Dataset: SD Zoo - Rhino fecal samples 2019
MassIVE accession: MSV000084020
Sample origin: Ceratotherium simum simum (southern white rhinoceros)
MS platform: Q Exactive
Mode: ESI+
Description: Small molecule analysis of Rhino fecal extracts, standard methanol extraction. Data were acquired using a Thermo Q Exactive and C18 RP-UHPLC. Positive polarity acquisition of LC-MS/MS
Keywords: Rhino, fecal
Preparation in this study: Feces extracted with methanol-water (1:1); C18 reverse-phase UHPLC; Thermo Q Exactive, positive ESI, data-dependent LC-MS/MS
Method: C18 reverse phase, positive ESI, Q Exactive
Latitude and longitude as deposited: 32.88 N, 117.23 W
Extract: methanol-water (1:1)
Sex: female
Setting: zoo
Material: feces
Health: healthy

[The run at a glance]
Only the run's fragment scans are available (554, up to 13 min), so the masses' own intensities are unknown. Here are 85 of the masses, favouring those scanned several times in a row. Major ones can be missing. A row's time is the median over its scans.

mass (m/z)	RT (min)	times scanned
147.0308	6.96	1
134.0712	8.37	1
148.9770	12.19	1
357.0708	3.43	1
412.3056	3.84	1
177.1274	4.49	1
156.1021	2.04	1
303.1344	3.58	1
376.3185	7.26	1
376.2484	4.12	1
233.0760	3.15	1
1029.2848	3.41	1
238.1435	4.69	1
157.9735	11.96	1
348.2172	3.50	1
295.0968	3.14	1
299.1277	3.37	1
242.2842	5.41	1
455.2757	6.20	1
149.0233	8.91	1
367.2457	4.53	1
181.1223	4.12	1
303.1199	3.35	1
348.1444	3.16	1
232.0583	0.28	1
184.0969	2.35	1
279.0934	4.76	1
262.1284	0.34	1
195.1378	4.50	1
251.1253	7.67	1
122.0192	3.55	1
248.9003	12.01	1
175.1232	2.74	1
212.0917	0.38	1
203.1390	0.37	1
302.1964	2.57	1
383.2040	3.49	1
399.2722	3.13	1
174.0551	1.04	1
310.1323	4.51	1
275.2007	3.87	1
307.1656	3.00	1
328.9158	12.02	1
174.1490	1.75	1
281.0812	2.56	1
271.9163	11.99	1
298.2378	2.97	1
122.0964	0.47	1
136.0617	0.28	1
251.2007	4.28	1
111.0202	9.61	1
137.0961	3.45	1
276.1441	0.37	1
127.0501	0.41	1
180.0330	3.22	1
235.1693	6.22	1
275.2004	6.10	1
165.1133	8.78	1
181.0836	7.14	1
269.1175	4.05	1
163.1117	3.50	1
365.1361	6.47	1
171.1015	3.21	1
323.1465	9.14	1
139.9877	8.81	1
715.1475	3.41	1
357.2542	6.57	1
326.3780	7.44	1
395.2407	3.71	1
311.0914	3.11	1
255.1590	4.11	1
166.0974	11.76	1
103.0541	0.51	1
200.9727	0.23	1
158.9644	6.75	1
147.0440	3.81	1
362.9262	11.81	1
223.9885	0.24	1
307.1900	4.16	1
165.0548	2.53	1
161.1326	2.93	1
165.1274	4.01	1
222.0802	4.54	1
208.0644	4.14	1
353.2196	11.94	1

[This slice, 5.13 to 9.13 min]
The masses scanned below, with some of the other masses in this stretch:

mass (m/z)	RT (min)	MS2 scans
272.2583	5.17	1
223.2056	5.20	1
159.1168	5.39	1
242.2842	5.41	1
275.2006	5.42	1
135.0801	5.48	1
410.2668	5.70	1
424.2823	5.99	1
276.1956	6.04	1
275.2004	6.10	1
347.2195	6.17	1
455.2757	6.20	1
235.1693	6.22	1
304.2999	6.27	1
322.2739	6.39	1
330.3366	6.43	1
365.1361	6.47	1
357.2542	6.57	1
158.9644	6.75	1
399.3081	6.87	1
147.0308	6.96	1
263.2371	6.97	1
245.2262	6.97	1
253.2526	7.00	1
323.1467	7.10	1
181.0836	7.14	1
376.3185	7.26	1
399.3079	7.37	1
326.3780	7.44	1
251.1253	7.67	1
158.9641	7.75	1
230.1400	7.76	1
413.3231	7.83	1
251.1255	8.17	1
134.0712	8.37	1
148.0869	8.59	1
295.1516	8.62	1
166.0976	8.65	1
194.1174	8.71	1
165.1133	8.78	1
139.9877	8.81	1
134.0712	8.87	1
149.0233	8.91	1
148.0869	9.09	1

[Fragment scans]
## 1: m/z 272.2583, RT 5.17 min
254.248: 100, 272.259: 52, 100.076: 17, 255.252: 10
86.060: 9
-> Likely formula C16H33NO2 ([M+H]+, ion C16H34NO2+). Confidence 0.81.
Structure candidates for C16H33NO2 [M+H]+, most likely first:
- CCCCCCCCCCCCN1CCOC(O)C1 (in silico), p=11%
- other, p=89%

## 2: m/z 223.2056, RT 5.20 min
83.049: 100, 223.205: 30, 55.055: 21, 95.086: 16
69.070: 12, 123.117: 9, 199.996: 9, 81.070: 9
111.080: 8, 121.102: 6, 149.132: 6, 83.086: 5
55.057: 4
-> Assigned ions: 95.086 C7H11+, 83.049 C5H7O+, 69.070 C5H9+, 55.055 C4H7+. The ion is C15H27O+. Confidence 1.00.

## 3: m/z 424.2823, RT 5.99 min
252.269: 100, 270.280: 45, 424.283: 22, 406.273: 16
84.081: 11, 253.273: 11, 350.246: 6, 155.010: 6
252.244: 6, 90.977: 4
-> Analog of LPE O-16:1; mass difference -14.0157, -CH2. 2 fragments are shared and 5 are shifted. So [M+H]+ of C20H42NO6P. Likely change: one CH2 fewer (demethylated form or lower homolog). The link is tentative.

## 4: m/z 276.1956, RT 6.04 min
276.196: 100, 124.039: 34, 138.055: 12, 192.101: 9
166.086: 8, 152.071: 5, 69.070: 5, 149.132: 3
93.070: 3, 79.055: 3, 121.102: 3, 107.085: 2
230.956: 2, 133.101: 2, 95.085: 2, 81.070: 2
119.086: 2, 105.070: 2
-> Likely formula C17H25NO2 ([M+H]+, ion C17H26NO2+). Confidence 0.96.
Structure candidates for C17H25NO2 [M+H]+, most likely first:
- CCC1Oc2cc[nH]c(=O)c2C2C(C)CC(C)CC12C, p=10%
- CC1CC(C)C2c3c(ccn(O)c3=O)CC(C)C2(C)C1, p=8%
- CCC1C2c3c(cc[nH]c3=O)OC1(C)CC(C)CC2C, p=6%
- other, p=76%

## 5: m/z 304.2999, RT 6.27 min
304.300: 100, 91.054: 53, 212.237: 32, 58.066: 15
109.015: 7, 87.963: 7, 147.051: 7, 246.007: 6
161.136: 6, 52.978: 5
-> Benzododecinium, CCCCCCCCCCCC[N+](C)(C)Cc1ccccc1 or a close isomer (C21H38N, [M]+). Confidence 0.93. Likely class: Benzene and substituted derivatives.

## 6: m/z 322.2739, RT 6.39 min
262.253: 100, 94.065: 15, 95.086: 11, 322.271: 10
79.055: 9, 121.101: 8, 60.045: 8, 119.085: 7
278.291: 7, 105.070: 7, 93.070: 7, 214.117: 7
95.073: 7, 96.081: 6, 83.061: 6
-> The ion is C20H36NO2+. Confidence 1.00.

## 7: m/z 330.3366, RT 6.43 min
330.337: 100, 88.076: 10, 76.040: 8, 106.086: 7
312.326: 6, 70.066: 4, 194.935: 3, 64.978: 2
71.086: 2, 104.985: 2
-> The ion is C20H44NO2+. Confidence 1.00.

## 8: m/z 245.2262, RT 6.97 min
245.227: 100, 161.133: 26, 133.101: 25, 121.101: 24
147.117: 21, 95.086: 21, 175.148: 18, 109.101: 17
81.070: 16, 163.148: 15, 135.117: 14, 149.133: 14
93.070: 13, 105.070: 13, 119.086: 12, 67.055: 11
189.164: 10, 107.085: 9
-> The ion is C18H29+. Confidence 1.00.

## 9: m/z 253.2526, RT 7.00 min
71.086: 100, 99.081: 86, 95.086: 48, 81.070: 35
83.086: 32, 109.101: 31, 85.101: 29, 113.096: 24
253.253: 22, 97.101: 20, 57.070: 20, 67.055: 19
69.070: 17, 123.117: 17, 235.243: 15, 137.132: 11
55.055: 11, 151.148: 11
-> The ion is C17H33O+. Confidence 1.00.

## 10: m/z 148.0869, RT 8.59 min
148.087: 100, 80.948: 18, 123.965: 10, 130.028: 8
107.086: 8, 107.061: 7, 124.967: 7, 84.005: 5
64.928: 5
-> The ion is C8H10N3+. A better scan would help confirm this.

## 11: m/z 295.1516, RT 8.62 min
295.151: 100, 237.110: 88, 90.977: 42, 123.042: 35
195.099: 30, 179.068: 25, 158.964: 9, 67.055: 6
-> Fragments: 237.110 C11H18NaO4+, 195.099 C9H16NaO3+, 179.068 C8H12NaO3+, 123.042 C5H8NaO2+. Ion formula probably C14H24NaO5+. Confidence 0.58.

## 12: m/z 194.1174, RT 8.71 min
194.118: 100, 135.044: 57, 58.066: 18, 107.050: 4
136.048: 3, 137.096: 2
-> Precursor loses C3H9N to 135.044. [M]+ of C11H16NO2; best candidate, uncertain: (4-carboxyphenyl)methyl-trimethylazanium, C[N+](C)(C)Cc1ccc(C(=O)O)cc1. Confidence 0.58.
Structure candidates for C11H16NO2 [M]+, most likely first:
- (4-carboxyphenyl)methyl-trimethylazanium, C[N+](C)(C)Cc1ccc(C(=O)O)cc1, p=58%
- (3-carboxyphenyl)methyl-trimethylazanium, C[N+](C)(C)Cc1cccc(C(=O)O)c1, p=6%
- other, p=36%

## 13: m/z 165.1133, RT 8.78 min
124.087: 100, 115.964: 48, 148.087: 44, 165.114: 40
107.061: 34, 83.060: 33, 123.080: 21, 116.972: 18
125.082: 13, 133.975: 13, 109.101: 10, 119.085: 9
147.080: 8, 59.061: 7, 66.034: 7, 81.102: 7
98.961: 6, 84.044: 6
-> Precursor loses NH3 to 148.087. Assigned ions: 148.087 C8H10N3+, 124.087 C6H10N3+, 107.061 C6H7N2+. Ion formula probably C8H13N4+. Confidence 0.88.

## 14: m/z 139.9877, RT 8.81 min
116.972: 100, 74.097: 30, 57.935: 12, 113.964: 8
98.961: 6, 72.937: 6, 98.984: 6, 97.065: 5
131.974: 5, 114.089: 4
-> Reads as inorganic or metal-containing ion. Confidence 0.80.

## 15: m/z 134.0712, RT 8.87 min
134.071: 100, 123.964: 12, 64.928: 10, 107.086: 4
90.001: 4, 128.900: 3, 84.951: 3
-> The ion is C7H8N3+. A better scan would help confirm this.

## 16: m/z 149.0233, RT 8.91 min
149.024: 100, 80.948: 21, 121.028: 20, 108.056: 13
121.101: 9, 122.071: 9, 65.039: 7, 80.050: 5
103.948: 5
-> Precursor loses CO to 121.028. The ion is C8H5O3+. A better scan would help confirm this.

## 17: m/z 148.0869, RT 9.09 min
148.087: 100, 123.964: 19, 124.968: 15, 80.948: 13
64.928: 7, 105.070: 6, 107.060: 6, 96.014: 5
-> Ion formula probably C8H10N3+.

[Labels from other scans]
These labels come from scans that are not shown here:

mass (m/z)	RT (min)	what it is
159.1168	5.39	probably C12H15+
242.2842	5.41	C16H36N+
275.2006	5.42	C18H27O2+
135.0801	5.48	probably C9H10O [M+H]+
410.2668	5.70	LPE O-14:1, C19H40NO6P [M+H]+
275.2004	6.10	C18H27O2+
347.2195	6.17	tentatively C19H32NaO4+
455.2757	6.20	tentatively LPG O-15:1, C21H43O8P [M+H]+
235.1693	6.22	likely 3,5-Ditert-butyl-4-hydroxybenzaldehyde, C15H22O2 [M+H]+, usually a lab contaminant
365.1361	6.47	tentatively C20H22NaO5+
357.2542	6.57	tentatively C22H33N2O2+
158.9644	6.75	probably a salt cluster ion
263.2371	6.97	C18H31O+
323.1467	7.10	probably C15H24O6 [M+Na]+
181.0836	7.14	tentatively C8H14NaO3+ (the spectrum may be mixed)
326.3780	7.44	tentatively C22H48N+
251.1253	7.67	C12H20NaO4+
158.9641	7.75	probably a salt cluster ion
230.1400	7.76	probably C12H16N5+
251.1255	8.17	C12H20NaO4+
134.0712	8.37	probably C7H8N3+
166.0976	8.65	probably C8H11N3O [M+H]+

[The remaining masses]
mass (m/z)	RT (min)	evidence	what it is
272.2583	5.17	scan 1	probably C16H33NO2 [M+H]+
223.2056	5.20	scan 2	C15H27O+
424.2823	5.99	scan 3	probably C20H42NO6P [M+H]+
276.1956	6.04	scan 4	probably C17H25NO2 [M+H]+
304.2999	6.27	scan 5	Benzododecinium or an isomer, C21H38N [M]+, usually a lab contaminant
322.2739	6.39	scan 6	C20H36NO2+
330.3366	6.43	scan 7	C20H44NO2+
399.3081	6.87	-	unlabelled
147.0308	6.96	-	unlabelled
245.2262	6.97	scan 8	C18H29+
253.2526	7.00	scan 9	C17H33O+
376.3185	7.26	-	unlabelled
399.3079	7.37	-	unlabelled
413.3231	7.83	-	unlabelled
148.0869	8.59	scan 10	probably C8H10N3+
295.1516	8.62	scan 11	tentatively C14H24NaO5+
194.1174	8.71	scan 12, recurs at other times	tentatively (4-carboxyphenyl)methyl-trimethylazanium, C11H16NO2 [M]+, usually a lab contaminant (perhaps background, or a peak's tail)
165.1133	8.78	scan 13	tentatively C8H13N4+
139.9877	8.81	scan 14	probably an inorganic or metal-containing ion
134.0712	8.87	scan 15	probably C7H8N3+
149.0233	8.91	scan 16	probably C8H5O3+
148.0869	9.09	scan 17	tentatively C8H10N3+